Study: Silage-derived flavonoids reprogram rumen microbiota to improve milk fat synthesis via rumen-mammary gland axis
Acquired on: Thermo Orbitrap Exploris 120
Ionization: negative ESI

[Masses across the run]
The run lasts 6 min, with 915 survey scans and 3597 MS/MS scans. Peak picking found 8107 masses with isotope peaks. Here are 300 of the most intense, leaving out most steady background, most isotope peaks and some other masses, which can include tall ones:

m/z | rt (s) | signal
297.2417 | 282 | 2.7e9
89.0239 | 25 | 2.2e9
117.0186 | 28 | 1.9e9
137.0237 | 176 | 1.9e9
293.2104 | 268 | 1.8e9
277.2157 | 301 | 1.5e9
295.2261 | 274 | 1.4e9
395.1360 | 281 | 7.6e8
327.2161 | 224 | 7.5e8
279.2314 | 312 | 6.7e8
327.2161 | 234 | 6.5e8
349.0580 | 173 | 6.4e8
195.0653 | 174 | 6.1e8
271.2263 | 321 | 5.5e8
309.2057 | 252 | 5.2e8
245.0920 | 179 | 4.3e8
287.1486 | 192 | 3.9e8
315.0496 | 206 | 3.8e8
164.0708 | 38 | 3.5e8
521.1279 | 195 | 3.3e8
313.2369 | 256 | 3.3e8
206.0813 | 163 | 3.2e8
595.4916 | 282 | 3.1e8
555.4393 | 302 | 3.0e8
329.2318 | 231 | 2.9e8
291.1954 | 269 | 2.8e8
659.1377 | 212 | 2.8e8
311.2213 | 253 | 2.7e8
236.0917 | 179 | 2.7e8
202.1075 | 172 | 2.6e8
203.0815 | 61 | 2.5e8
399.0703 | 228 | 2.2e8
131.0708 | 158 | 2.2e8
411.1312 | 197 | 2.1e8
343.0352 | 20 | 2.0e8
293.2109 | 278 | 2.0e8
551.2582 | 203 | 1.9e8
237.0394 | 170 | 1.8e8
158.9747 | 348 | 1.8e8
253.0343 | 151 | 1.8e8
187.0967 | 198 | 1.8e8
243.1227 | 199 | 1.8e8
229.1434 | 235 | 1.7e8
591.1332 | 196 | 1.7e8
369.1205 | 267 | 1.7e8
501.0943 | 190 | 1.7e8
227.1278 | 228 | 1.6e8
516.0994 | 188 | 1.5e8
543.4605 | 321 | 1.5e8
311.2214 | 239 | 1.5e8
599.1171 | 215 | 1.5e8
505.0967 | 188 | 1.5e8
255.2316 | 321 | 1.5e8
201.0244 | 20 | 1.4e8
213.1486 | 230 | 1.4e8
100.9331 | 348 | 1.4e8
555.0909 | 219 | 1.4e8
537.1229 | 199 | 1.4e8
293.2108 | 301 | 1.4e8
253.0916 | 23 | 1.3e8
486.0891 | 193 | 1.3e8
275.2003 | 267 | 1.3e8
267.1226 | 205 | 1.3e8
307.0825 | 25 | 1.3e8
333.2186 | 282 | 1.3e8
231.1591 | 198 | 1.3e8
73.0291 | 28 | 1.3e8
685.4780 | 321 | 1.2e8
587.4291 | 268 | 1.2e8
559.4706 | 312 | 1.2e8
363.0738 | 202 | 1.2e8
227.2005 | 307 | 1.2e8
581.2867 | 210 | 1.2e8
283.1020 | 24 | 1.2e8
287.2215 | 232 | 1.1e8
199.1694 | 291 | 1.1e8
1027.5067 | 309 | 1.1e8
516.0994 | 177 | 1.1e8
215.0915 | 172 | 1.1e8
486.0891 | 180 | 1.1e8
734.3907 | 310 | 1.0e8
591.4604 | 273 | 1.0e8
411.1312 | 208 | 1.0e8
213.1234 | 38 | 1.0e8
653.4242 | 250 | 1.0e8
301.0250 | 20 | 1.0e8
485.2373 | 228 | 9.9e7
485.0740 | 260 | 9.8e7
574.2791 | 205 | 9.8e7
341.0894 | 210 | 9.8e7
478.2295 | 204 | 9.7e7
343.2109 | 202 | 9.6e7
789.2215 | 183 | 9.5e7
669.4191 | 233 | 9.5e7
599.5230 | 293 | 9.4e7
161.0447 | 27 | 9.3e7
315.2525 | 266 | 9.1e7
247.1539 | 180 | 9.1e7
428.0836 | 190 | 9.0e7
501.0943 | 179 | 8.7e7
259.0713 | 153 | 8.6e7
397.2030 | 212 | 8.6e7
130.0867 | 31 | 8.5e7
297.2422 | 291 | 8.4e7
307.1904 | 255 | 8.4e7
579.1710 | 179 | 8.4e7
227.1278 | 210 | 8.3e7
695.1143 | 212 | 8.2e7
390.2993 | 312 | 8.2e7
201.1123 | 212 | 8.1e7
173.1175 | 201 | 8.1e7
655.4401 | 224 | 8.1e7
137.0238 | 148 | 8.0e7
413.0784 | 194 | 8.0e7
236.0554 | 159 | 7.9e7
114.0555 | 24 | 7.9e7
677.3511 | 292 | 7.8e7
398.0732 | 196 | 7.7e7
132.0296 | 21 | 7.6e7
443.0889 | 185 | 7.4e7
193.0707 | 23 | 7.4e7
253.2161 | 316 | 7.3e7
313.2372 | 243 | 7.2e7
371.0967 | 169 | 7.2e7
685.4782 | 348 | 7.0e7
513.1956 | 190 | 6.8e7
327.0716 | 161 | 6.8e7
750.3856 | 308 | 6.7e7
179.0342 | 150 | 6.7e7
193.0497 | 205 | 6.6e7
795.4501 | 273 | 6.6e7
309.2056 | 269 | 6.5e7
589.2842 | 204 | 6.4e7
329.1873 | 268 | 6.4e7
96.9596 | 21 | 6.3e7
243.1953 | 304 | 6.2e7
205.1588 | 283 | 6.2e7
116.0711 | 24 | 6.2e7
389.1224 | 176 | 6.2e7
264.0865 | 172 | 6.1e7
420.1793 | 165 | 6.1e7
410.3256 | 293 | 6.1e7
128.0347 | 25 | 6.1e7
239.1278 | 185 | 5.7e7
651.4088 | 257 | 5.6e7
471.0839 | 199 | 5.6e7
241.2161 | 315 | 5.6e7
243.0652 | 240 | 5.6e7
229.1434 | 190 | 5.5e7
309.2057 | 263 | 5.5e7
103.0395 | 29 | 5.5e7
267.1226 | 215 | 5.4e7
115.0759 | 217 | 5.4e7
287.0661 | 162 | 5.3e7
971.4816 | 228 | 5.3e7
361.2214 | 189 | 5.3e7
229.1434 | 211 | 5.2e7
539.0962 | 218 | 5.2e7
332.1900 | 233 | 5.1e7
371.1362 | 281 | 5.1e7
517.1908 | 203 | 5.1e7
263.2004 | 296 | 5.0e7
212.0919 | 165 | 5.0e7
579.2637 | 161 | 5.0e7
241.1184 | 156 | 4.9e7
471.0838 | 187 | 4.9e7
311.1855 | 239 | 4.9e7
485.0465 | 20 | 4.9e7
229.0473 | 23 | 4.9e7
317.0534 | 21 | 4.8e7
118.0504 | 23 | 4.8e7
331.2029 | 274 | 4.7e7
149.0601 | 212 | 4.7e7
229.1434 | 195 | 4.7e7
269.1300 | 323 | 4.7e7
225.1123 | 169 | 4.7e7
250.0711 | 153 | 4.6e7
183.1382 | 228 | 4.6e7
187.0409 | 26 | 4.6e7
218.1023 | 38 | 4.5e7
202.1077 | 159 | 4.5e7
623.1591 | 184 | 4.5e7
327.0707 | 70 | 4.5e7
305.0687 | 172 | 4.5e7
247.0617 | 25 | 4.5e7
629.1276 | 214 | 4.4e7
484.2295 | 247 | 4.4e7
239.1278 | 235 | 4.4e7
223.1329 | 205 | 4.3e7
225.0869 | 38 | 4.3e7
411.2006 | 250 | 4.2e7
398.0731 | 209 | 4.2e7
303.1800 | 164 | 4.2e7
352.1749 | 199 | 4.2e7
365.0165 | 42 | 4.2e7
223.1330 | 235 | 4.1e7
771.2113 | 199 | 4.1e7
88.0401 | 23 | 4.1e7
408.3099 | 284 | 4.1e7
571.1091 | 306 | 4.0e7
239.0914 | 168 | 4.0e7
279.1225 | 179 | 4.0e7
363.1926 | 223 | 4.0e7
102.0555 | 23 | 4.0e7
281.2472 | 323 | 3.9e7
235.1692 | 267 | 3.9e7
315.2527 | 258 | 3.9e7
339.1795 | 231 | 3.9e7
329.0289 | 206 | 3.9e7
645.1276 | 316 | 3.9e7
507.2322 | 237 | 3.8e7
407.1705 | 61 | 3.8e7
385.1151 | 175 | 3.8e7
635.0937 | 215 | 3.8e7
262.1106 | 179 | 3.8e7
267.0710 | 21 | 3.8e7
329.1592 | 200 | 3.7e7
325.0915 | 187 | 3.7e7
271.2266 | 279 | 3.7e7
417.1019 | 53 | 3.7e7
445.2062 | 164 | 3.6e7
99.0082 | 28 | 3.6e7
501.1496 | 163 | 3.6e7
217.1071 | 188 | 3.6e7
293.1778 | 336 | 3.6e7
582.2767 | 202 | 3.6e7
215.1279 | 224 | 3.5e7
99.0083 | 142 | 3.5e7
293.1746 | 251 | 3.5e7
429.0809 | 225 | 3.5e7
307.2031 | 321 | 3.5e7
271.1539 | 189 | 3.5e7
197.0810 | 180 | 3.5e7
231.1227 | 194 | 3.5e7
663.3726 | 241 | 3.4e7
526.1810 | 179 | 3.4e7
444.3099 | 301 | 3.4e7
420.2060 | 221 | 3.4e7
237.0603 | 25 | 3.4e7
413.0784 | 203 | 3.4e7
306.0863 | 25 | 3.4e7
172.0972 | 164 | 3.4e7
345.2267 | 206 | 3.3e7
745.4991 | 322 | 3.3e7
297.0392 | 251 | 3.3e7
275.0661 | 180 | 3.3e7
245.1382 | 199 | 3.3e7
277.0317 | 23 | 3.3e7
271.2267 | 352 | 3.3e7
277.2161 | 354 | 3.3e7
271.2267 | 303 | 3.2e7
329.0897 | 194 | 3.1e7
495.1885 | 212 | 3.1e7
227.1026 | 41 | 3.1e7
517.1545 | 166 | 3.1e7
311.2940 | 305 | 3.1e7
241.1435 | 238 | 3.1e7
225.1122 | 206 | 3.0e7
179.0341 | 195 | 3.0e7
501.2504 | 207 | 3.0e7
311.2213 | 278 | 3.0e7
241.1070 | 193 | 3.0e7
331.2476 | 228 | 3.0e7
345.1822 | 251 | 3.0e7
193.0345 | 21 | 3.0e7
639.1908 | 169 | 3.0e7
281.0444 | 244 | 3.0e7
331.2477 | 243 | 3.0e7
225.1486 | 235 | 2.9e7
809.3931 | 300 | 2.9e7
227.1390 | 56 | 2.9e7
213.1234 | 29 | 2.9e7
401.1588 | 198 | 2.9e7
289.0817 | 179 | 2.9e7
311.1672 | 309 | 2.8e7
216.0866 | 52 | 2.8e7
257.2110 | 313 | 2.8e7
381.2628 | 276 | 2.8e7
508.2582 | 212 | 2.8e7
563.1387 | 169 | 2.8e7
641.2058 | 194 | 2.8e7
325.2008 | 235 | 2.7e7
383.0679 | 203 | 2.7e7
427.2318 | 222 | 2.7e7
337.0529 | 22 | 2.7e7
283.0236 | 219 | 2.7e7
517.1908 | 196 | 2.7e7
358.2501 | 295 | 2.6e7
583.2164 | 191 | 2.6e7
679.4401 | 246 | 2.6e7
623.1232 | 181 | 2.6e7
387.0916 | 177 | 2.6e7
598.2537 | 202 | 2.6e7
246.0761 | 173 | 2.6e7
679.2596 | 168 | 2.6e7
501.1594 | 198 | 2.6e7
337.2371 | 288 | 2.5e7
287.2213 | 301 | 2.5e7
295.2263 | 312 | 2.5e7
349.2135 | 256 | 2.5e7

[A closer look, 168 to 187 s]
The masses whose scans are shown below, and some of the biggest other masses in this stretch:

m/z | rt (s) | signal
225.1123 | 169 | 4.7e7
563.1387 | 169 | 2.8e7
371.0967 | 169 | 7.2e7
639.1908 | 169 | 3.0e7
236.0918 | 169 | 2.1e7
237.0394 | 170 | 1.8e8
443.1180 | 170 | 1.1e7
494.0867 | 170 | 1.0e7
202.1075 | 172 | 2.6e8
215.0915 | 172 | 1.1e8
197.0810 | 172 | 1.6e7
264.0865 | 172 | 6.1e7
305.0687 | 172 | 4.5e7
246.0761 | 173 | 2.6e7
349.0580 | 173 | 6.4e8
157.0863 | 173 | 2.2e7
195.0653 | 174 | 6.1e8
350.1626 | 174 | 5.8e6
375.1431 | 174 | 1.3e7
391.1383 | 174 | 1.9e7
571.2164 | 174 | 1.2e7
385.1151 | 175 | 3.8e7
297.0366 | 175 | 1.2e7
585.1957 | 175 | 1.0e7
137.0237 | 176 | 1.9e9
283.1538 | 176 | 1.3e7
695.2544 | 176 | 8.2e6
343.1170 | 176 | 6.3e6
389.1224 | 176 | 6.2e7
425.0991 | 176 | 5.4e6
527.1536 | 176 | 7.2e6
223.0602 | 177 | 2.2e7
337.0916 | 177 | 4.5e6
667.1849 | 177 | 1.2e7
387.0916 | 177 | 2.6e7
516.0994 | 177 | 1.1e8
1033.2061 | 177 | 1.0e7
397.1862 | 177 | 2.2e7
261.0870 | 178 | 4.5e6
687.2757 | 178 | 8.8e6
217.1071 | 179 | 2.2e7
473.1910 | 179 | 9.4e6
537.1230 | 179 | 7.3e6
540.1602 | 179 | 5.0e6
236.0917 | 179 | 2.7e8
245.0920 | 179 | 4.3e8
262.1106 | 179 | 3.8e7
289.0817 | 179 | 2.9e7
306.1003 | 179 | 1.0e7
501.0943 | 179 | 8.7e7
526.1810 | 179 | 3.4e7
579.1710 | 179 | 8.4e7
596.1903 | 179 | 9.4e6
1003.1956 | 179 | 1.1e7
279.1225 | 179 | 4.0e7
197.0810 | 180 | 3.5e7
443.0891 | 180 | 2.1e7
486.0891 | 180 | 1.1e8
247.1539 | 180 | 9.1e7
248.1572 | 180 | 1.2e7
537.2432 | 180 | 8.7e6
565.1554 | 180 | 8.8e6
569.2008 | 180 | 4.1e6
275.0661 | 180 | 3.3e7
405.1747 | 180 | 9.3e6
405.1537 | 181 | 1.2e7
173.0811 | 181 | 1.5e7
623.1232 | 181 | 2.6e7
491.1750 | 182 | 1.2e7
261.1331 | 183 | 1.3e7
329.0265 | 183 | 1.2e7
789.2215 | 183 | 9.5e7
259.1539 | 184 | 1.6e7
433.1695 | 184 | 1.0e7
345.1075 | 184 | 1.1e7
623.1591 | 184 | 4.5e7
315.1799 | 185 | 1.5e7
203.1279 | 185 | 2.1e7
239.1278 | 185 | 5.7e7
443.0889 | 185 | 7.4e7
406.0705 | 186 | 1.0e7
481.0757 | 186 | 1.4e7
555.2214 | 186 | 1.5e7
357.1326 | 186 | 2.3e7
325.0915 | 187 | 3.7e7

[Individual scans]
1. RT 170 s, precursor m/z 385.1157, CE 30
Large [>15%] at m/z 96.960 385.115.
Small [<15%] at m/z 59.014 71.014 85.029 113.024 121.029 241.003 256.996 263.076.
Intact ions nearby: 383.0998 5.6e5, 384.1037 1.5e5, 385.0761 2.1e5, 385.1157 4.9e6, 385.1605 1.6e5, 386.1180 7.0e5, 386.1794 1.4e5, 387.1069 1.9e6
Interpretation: Ion formula probably C14H25O10S-. This scan alone may not settle the call.
Peaks:
  59.014 = C2H3O2-
  85.029 = C4H5O2-
  96.960 = HO4S-
  113.024 = C5H5O3-
  121.029 = C7H5O2-
  256.996 = C6H9O9S- (loss of C8H16O)
  263.076 = C10H15O8- (loss of C4H10O2S)
  385.115 = C14H25O10S- (precursor)
Chance of each structure for C14H26O10S [M-H]-:
  3,4-dihydroxy-6-octoxy-5-sulfooxyoxane-2-carboxylic acid, CCCCCCCCOC1OC(C(=O)O)C(O)C(O)C1OS(=O)(=O)O 0.08
  CCCCCCCC(=O)C(O)C1OC(O)C(O)C(O)C1OS(=O)(=O)O 0.04
  none of these 0.88

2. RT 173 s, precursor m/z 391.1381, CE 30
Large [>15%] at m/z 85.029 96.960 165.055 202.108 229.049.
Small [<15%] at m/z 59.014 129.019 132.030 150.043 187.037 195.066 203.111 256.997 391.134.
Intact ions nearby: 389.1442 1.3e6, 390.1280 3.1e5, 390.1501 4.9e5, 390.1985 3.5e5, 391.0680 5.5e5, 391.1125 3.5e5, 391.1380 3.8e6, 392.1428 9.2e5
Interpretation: Ion formula probably C20H23O8-. This scan alone may not settle the call.

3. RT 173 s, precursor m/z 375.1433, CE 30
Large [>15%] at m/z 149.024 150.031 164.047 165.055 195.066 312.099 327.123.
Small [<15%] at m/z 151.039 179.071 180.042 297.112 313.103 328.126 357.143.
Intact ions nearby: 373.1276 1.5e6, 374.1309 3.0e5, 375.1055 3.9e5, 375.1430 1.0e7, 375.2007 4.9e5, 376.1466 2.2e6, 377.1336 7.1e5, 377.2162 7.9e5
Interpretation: Tentatively COc1cc(C(O)C(CO)Oc2ccc(C=CCO)cc2OC)ccc1O (C20H24O7, [M-H]-).
Peaks:
  149.024 = C8H5O3-
  150.031 = C8H6O3-•
  151.039 = C8H7O3-
  164.047 = C9H8O3-•
  165.055 = C9H9O3-
  179.071 = C10H11O3- (loss of C10H12O4)
  195.066 = C10H11O4- (loss of C10H12O3)
  297.112 = C18H17O4- (loss of C2H6O3)
  312.099 = C18H16O5-•
  327.123 = C19H19O5- (loss of CH4O2)
Chance of each structure for C20H24O7 [M-H]-:
  COc1cc(C(O)C(CO)Oc2ccc(C=CCO)cc2OC)ccc1O 0.51
  COc1cc(C=CCO)ccc1Oc1ccc(C(O)C(O)CO)cc1OC 0.05
  COc1cc(C(O)C(CO)Oc2cccc(OC)c2C=CCO)ccc1O 0.05
  none of these 0.39

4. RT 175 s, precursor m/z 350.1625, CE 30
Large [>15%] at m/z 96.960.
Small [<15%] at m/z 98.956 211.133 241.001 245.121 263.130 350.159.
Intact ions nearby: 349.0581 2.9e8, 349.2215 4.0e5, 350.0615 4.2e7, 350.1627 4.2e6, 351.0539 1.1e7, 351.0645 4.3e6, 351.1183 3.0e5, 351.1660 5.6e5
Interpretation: Formula candidates: C15H28NO6S- 0.38. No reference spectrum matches. The spectrum may be mixed.

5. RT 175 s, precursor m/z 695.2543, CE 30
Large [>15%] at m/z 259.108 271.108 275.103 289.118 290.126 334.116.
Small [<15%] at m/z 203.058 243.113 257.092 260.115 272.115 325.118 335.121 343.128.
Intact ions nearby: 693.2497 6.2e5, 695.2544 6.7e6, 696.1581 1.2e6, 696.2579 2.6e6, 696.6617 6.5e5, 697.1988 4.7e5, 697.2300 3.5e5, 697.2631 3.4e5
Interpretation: Formula candidates: C34H39N4O12- 0.13. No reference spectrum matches.

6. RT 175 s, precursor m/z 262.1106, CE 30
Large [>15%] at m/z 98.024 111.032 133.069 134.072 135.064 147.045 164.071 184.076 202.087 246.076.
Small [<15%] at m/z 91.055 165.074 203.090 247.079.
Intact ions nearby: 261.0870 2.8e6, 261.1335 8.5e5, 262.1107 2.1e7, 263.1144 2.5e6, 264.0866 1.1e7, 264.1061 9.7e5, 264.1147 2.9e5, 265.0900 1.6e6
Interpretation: Composition C11H20NO4S-; not identified further. This scan alone may not settle the call.
Peaks:
  91.055 = C7H7-
  98.024 = C4H4NO2- (loss of C7H16O2S)
  111.032 = C5H5NO2-•
  133.069 = C6H13OS- (loss of C5H7NO3)
  147.045 = C9H7O2-
  164.071 = C9H10NO2-

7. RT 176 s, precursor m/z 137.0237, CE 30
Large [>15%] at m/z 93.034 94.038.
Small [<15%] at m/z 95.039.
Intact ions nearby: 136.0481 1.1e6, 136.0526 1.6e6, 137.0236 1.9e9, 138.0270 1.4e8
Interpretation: Composition C7H5O3-; not identified further. This scan alone may not settle the call. Some main peaks are unassigned, so the spectrum may be mixed.

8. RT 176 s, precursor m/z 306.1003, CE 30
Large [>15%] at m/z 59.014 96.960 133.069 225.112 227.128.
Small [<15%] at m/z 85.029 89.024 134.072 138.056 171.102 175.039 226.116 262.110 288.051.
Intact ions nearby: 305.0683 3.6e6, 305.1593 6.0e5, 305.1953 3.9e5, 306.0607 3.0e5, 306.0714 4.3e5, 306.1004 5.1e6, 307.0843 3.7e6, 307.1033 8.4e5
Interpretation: Formula candidates: C12H20NO6S- 0.73. Top candidate: [M-H]- of C12H21NO6S. If C12H20NO6S-: fragment formulas: 262.110 C11H20NO4S-, 227.128 C12H19O4-, 225.112 C12H17O4-, 138.056 C7H8NO2-, 133.069 C6H13OS-, 96.960 HO4S-, 89.024 C3H5O3-, 59.014 C2H3O2-. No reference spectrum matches.

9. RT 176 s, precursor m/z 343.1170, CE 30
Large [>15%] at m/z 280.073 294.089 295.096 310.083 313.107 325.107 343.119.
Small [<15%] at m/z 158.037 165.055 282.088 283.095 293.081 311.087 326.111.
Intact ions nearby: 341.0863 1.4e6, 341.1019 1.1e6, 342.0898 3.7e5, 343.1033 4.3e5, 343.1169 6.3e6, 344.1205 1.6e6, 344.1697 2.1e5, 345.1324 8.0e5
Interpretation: Composition C19H19O6-; not identified further.
Peaks:
  165.055 = C9H9O3- (loss of C10H10O3)
  280.073 = C17H12O4-•
  282.088 = C17H14O4-•
  293.081 = C18H13O4-
  294.089 = C18H14O4-•
  295.096 = C18H15O4- (loss of CH4O2)
  310.083 = C18H14O5-•
  313.107 = C18H17O5- (loss of CH2O)
  325.107 = C19H17O5- (loss of H2O)
  343.119 = C19H19O6- (precursor)

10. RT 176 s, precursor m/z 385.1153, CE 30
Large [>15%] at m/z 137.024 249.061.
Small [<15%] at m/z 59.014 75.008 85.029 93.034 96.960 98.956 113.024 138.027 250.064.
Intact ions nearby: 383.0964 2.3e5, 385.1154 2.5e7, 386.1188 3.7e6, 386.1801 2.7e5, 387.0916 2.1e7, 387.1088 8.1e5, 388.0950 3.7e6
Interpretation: Ion formula probably C14H25O10S-. This scan alone may not settle the call.
Peaks:
  93.034 = C6H5O-
  96.960 = HO4S-
  137.024 = C7H5O3-
  249.061 = C9H13O8- (loss of C5H12O2S)
Chance of each structure for C14H26O10S [M-H]-:
  3,4-dihydroxy-6-octoxy-5-sulfooxyoxane-2-carboxylic acid, CCCCCCCCOC1OC(C(=O)O)C(O)C(O)C1OS(=O)(=O)O 0.08
  CCCCCCCC(=O)C(O)C1OC(O)C(O)C(O)C1OS(=O)(=O)O 0.04
  none of these 0.88

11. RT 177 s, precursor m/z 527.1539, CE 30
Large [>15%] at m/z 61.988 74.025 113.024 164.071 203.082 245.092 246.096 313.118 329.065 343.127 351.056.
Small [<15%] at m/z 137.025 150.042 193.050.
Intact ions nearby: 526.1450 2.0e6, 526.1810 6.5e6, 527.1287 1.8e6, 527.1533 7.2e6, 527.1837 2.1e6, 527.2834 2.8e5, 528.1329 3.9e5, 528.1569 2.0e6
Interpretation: Low-mass fragments fit 113.024 C5H5O3-, 74.025 C2H4NO2-. Commonly read as 113.024 (hexuronic acid or hexose fragment), 74.025 (glycinate), though other structures fit. No formula scored well. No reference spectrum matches.

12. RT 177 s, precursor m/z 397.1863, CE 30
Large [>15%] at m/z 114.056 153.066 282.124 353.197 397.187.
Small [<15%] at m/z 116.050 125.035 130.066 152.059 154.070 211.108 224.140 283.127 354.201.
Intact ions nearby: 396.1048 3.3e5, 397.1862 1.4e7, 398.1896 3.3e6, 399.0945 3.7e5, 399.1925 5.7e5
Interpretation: Composition C21H25N4O4-; not identified further.
Peaks:
  114.056 = C5H8NO2-
  116.050 = C8H6N-
  125.035 = C5H5N2O2-
  130.066 = C9H8N-
  153.066 = C7H9N2O2-
  211.108 = C10H15N2O3- (loss of C11H10N2O)
  224.140 = C11H18N3O2- (loss of C10H7NO2)
  282.124 = C16H16N3O2- (loss of C5H9NO2)
  353.197 = C20H25N4O2- (loss of CO2)
  397.187 = C21H25N4O4- (precursor)

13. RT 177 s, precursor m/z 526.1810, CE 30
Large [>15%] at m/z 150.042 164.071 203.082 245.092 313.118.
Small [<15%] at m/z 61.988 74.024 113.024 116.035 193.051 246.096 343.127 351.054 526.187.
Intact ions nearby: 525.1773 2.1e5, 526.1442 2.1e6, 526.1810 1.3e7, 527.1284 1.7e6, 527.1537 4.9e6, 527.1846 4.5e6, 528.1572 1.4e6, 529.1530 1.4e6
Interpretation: Low-mass fragments fit 116.035 C4H6NO3-, 113.024 C5H5O3-, 74.024 C2H4NO2-. No formula scored well. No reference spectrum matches.

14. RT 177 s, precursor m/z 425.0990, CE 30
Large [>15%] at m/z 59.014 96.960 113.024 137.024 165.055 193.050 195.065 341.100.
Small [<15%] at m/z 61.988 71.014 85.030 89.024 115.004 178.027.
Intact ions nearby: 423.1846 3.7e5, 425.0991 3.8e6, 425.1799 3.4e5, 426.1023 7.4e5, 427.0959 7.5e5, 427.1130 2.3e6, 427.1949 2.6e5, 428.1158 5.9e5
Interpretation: Composition C20H22ClO8-; not identified further.
Peaks:
  59.014 = C2H3O2-
  71.014 = C3H3O2-
  85.030 = C4H5O2-
  89.024 = C3H5O3-
  113.024 = C5H5O3-
  115.004 = C4H3O4-
  137.024 = C7H5O3-
  165.055 = C9H9O3-
  178.027 = C9H6O4-•
  193.050 = C10H9O4-
  195.065 = C10H11O4-

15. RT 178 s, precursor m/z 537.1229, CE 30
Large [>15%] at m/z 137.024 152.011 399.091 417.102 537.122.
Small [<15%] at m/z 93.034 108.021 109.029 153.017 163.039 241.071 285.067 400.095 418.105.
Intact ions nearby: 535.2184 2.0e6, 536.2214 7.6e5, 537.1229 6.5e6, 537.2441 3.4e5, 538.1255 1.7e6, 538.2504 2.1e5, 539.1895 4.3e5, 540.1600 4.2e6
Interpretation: Composition C24H25O14-; not identified further.
Peaks:
  93.034 = C6H5O-
  109.029 = C6H5O2-
  137.024 = C7H5O3-
  152.011 = C7H4O4-•
  163.039 = C9H7O3-
  399.091 = C17H19O11- (loss of C7H6O3)
  417.102 = C17H21O12- (loss of C7H4O2)
  537.122 = C24H25O14- (precursor)

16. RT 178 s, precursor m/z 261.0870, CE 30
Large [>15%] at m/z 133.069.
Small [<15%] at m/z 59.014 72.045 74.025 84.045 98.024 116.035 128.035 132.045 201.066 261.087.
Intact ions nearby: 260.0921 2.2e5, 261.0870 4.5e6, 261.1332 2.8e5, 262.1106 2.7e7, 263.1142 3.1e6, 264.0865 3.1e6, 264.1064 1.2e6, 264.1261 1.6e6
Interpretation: Ion formula probably C13H13N2O4-. The call may need more than this one scan. Some main peaks are unassigned, so the spectrum may be mixed.

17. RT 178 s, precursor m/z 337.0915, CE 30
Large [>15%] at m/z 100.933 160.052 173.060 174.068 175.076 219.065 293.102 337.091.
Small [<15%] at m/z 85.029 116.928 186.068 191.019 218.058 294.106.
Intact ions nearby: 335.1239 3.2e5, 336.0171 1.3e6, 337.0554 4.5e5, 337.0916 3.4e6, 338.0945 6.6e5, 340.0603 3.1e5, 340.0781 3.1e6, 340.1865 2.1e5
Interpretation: Composition C16H17O8-; not identified further.
Peaks:
  85.029 = C4H5O2-
  160.052 = C10H8O2-•
  173.060 = C11H9O2- (loss of C5H8O6)
  174.068 = C11H10O2-•
  175.076 = C11H11O2- (loss of C5H6O6)
  186.068 = C12H10O2-•
  191.019 = C6H7O7- (loss of C10H10O)
  218.058 = C12H10O4-•
  219.065 = C12H11O4- (loss of C4H6O4)
  293.102 = C15H17O6- (loss of CO2)
  337.091 = C16H17O8- (precursor)

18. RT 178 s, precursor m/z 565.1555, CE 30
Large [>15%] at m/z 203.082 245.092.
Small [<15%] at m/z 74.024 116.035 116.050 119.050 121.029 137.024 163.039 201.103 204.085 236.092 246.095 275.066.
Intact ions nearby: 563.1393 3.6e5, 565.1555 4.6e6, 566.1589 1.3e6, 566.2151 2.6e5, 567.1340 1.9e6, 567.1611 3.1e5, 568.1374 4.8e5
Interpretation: Low-mass fragments fit 116.035 C4H6NO3-, 74.024 C2H4NO2-. Formula candidates: C27H25N4O10- 0.26. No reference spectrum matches.

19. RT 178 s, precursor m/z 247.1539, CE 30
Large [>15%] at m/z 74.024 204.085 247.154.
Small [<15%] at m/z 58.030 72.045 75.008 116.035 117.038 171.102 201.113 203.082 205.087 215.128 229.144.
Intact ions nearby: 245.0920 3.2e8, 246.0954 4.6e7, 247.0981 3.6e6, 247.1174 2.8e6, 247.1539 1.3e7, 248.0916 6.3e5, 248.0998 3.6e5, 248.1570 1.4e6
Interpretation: Ion C12H23O5-, likely [M-H]- of C12H24O5; structure open.

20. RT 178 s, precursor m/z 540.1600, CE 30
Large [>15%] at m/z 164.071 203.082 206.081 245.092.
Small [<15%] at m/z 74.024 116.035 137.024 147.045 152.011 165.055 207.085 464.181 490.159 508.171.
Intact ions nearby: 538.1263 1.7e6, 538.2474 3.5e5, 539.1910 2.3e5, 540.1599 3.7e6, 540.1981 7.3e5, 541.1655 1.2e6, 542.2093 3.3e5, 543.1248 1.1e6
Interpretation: Formula candidates: C26H26N3O10- 0.63. Top candidate: [M-H]- of C26H27N3O10. If C26H26N3O10-: peaks explained: 245.092 C13H13N2O3-, 206.081 C11H12NO3-, 203.082 C11H11N2O2-, 165.055 C9H9O3-, 164.071 C9H10NO2-, 147.045 C9H7O2-, 137.024 C7H5O3-, 116.035 C4H6NO3-, 74.024 C2H4NO2-. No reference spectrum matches.

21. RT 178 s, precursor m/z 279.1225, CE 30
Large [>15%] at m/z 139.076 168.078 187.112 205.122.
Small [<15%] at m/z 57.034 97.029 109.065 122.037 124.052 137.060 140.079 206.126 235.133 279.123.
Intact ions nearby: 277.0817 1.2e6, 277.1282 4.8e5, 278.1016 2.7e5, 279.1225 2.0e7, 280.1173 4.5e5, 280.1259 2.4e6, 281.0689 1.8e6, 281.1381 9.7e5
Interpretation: Ion C15H19O5-, likely [M-H]- of C15H20O5; structure open.
Peaks:
  57.034 = C3H5O-
  137.060 = C8H9O2- (loss of C7H10O3)
  139.076 = C8H11O2- (loss of C7H8O3)
  168.078 = C9H12O3-•
  187.112 = C13H15O- (loss of C2H4O4)
  205.122 = C13H17O2- (loss of C2H2O3)
  235.133 = C14H19O3- (loss of CO2)
  279.123 = C15H19O5- (precursor)
Chance of each structure for C15H20O5 [M-H]-:
  Phaseic acid, CC(C=CC1(O)C2(C)COC1(C)CC(=O)C2)=CC(=O)O 0.27
  CC(C=CC12OCC1(O)CC(=O)CC2(C)C)=CC(=O)O 0.04
  none of these 0.69

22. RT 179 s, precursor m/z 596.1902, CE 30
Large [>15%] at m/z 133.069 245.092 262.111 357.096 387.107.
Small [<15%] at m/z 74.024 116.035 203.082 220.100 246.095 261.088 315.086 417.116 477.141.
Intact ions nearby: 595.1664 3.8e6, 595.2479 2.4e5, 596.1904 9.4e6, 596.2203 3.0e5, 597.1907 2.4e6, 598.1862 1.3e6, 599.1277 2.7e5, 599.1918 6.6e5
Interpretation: Low-mass fragments fit 116.035 C4H6NO3-, 74.024 C2H4NO2-. No formula scored well. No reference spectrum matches.

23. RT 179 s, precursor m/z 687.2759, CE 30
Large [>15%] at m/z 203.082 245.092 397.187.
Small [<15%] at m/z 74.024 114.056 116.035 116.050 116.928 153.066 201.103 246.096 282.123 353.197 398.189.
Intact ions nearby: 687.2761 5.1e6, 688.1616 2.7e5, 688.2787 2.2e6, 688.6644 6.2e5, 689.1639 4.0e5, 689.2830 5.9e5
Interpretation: Low-mass fragments fit 153.066 C7H9N2O2-, 116.035 C4H6NO3-, 74.024 C2H4NO2-. Formula candidates: C35H39N6O9- 0.09. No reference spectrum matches.

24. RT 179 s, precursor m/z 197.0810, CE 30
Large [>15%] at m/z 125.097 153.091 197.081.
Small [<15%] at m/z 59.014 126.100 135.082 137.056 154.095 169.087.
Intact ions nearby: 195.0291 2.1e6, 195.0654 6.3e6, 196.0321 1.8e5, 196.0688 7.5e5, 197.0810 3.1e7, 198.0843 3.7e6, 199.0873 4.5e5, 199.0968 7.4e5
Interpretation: Ion formula probably C10H13O4-.
Peaks:
  125.097 = C8H13O- (loss of C2O3)
  153.091 = C9H13O2- (loss of CO2)
  197.081 = C10H13O4- (precursor)

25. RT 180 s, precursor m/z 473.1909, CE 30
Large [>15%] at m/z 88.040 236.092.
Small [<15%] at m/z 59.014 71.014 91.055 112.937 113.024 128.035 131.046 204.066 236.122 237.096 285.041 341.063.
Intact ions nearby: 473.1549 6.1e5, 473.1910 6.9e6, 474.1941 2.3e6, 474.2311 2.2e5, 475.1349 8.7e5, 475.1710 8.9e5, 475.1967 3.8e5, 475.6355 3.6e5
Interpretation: Ion formula probably C24H29N2O8-.
Peaks:
  59.014 = C2H3O2-
  88.040 = C3H6NO2-
  128.035 = C5H6NO3-
  131.046 = C4H7N2O3-
  204.066 = C11H10NO3-
  236.092 = C12H14NO4-

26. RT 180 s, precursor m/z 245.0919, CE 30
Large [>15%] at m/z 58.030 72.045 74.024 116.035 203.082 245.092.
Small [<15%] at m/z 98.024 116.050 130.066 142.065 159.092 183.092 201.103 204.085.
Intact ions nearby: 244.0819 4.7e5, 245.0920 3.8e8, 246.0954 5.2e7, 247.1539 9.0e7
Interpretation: [M-H]-, C13H14N2O3, CC(O)=NC(Cc1c[nH]c2ccccc12)C(=O)O, N-Acetyltryptophan [level 2].
Peaks:
  58.030 = C2H4NO- (loss of C11H9NO2)
  72.045 = C3H6NO- (loss of C10H7NO2)
  74.024 = C2H4NO2- glycinate
  98.024 = C4H4NO2- (loss of C9H9NO)
  116.035 = C4H6NO3- (loss of C9H7N)
  116.050 = C8H6N- (loss of C5H7NO3)
  130.066 = C9H8N- (loss of C4H5NO3)
  142.065 = C10H8N- (loss of C3H5NO3)
  159.092 = C10H11N2- (loss of C3H2O3)
  183.092 = C12H11N2- (loss of CH2O3)
  201.103 = C12H13N2O- (loss of CO2)
  203.082 = C11H11N2O2- (loss of C2H2O)
  245.092 = C13H13N2O3- (precursor)

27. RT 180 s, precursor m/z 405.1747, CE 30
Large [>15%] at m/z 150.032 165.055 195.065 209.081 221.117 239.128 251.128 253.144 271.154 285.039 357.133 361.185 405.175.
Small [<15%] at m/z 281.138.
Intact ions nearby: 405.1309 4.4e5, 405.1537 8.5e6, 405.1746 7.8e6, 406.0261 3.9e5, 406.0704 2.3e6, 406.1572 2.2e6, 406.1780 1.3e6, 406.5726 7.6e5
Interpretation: Ion C18H29O10-, likely [M-H]- of C18H30O10; structure open.
Peaks:
  150.032 = C8H6O3-•
  165.055 = C9H9O3-
  195.065 = C10H11O4-
  209.081 = C11H13O4- (loss of C7H16O6)
  221.117 = C13H17O3- (loss of C5H12O7)
  239.128 = C13H19O4- (loss of C5H10O6)
  251.128 = C14H19O4- (loss of C4H10O6)
  253.144 = C14H21O4- (loss of C4H8O6)
  271.154 = C14H23O5- (loss of C4H6O5)
  281.138 = C15H21O5- (loss of C3H8O5)
  361.185 = C17H29O8- (loss of CO2)
  405.175 = C18H29O10- (precursor)

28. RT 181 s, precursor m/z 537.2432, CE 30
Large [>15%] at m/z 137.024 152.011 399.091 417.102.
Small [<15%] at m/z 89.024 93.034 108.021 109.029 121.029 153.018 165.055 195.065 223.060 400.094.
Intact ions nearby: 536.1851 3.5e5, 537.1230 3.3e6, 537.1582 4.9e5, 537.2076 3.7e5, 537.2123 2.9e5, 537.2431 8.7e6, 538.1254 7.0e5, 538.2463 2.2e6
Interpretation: Low-mass fragments fit 109.029 C6H5O2-, 93.034 C6H5O-, 89.024 C3H5O3-. No formula scored well. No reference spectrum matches.

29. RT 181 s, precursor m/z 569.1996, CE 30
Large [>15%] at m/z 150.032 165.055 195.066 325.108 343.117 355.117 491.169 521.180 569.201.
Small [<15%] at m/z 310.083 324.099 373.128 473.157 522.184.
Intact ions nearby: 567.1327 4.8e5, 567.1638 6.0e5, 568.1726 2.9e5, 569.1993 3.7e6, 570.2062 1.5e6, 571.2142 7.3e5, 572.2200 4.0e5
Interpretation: Ion C30H33O11-, likely [M-H]- of C30H34O11; structure open.
Peaks:
  150.032 = C8H6O3-•
  165.055 = C9H9O3-
  195.066 = C10H11O4-
  310.083 = C18H14O5-•
  324.099 = C19H16O5-•
  343.117 = C19H19O6-
  355.117 = C20H19O6-
  373.128 = C20H21O7- (loss of C10H12O4)
  491.169 = C28H27O8- (loss of C2H6O3)
  521.180 = C29H29O9- (loss of CH4O2)
  569.201 = C30H33O11- (precursor)

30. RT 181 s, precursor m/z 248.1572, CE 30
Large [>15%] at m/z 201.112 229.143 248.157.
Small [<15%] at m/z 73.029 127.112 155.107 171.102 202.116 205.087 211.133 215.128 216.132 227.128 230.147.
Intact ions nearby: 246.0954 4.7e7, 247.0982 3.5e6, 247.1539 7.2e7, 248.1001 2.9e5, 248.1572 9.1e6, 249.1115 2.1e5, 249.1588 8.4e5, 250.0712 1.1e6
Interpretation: Ion C12H23O5-, likely [M-H]- of C12H24O5; structure open. The selected precursor is its M+1 isotope peak.

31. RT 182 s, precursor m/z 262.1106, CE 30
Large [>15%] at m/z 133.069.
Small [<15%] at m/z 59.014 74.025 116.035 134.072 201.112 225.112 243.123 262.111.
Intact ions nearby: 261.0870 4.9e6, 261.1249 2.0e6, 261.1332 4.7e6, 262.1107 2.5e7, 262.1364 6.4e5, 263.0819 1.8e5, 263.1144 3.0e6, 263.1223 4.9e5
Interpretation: Composition C11H20NO4S-; not identified further.
Peaks:
  133.069 = C6H13OS- (loss of C5H7NO3)
  201.112 = C10H17O4- (loss of CH3NS)
  262.111 = C11H20NO4S- (precursor)

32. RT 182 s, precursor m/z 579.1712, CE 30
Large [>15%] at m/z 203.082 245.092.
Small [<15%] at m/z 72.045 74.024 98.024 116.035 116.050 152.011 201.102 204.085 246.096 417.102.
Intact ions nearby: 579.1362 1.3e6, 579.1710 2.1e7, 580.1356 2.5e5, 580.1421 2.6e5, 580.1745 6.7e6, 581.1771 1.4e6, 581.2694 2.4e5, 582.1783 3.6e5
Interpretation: Composition C28H27N4O10-; not identified further.
Peaks:
  74.024 = C2H4NO2-
  116.035 = C4H6NO3-
  203.082 = C11H11N2O2-
  245.092 = C13H13N2O3-

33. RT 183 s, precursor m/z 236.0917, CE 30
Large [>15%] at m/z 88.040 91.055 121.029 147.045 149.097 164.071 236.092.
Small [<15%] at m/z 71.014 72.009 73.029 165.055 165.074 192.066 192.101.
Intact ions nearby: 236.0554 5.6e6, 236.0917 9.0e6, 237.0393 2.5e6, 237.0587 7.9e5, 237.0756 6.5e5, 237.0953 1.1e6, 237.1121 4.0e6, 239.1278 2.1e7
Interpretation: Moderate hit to N-lactoyl-phenylalanine, CC(O)C(=O)NC(Cc1ccccc1)C(=O)O; C12H15NO4 as [M-H]-. The formula is firmer than the structure.
Peaks:
  71.014 = C3H3O2- (loss of C9H11NO2)
  73.029 = C3H5O2- (loss of C9H9NO2)
  88.040 = C3H6NO2- (loss of C9H8O2)
  91.055 = C7H7- (loss of C5H7NO4)
  147.045 = C9H7O2- (loss of C3H7NO2)
  164.071 = C9H10NO2- (loss of C3H4O2)
  192.101 = C11H14NO2- (loss of CO2)
  236.092 = C12H14NO4- (precursor)

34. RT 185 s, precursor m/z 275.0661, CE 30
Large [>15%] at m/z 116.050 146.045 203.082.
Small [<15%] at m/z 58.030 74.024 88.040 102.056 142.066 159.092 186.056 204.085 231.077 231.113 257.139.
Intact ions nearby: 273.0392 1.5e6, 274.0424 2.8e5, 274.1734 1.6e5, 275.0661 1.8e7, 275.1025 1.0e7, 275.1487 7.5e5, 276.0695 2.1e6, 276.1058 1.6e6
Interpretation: Ion C13H11N2O5-, likely [M-H]- of C13H12N2O5; structure open.
Peaks:
  74.024 = C2H4NO2-
  88.040 = C3H6NO2- (loss of C10H5NO3)
  116.050 = C8H6N- (loss of C5H5NO5)
  142.066 = C10H8N- (loss of C3H3NO5)
  159.092 = C10H11N2- (loss of C3O5)
  203.082 = C11H11N2O2- (loss of C2O3)
Chance of each structure for C13H12N2O5 [M-H]-:
  O=C(O)C(=O)NC(Cc1c[nH]c2ccccc12)C(=O)O (in silico) 0.19
  none of these 0.81

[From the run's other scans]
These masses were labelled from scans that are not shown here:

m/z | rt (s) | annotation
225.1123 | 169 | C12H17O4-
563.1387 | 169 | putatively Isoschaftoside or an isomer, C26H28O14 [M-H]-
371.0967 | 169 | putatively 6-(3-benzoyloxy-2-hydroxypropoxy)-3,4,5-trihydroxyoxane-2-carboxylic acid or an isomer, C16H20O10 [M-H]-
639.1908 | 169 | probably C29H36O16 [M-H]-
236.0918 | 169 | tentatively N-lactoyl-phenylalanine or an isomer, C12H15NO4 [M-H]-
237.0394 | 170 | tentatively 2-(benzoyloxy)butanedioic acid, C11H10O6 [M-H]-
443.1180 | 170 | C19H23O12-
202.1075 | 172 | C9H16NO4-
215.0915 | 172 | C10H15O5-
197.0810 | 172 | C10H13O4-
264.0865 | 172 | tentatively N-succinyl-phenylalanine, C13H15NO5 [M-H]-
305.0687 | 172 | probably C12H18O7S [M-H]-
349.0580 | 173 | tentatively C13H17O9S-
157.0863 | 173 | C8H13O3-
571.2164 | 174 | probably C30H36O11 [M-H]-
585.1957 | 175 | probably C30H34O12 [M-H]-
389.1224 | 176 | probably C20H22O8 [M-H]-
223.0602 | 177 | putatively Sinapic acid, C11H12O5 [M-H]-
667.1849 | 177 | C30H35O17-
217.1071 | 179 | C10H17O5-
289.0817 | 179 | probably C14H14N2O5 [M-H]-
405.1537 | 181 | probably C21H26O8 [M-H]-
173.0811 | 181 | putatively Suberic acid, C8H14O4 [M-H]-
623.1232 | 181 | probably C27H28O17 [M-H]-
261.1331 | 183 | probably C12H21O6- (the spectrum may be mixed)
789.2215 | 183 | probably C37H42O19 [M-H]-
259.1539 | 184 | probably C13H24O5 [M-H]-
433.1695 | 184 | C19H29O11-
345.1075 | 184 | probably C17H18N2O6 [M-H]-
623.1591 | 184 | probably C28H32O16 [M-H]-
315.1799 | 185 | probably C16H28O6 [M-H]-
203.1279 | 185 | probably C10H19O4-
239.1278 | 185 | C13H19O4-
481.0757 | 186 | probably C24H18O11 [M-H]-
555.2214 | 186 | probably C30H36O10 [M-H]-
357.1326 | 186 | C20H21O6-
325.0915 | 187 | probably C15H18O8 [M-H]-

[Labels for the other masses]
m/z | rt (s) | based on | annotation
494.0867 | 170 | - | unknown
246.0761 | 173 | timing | probably [M-H-H2O]- of the molecule that gives 264.0865 (tentatively N-succinyl-phenylalanine)
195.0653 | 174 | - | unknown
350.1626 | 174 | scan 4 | unknown
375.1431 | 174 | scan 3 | tentatively COc1cc(C(O)C(CO)Oc2ccc(C=CCO)cc2OC)ccc1O, C20H24O7 [M-H]-
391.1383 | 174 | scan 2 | tentatively C20H23O8-
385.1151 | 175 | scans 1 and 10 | tentatively C14H25O10S-
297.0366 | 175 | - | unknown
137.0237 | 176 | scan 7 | probably C7H5O3- (the spectrum may be mixed)
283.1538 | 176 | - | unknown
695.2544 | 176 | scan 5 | unknown
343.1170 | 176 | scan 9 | C19H19O6-
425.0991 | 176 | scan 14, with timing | probably [M+Cl]- of the molecule that gives 389.1224 (C20H22O8)
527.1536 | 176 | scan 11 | unknown
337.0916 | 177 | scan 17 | C16H17O8-
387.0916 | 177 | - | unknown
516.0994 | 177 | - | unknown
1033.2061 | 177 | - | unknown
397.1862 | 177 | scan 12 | C21H25N4O4-
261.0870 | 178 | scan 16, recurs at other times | tentatively C13H13N2O4- (the spectrum may be mixed) (perhaps background, or a peak's tail)
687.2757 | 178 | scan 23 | unknown
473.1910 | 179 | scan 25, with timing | probably [2M-H]- of the molecule that gives 236.0917 (tentatively N-lactoyl-phenylalanine or an isomer)
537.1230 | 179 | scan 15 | C24H25O14-
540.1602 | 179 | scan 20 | unknown
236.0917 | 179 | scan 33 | tentatively N-lactoyl-phenylalanine or an isomer, C12H15NO4 [M-H]-
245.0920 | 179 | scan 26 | putatively N-Acetyltryptophan, C13H14N2O3 [M-H]-
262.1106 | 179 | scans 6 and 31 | probably C11H20NO4S-
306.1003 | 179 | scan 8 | unknown
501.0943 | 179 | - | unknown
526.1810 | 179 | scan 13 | unknown
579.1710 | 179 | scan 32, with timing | probably [2M-H]- of the molecule that gives 289.0817 (C14H14N2O5)
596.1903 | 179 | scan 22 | unknown
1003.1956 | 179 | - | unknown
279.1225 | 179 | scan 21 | probably C15H20O5 [M-H]-
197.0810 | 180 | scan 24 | tentatively C10H13O4-
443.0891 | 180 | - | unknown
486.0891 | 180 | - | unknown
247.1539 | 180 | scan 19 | probably C12H24O5 [M-H]-
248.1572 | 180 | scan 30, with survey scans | probably an isotope peak of 247.1539
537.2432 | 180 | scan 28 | unknown
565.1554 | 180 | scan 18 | unknown
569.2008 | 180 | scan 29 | probably C30H34O11 [M-H]-
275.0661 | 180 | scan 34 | probably C13H12N2O5 [M-H]-
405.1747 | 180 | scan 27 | probably C18H30O10 [M-H]-
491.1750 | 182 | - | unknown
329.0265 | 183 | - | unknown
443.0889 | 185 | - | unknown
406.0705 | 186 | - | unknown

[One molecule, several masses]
- At 172 s, 2 masses probably come from one molecule, tentatively N-succinyl-phenylalanine (C13H15NO5): 264.0865 [M-H]- and 246.0761 [M-H-H2O]-.
- At 176 s, 2 masses probably come from one molecule, C20H22O8: 389.1224 [M-H]- and 425.0991 [M+Cl]-.
- At 179 s, 2 masses probably come from one molecule, tentatively N-lactoyl-phenylalanine or an isomer (C12H15NO4): 236.0917 [M-H]- and 473.1910 [2M-H]-.
- At 179 s, 2 masses probably come from one molecule, C14H14N2O5: 289.0817 [M-H]- and 579.1710 [2M-H]-.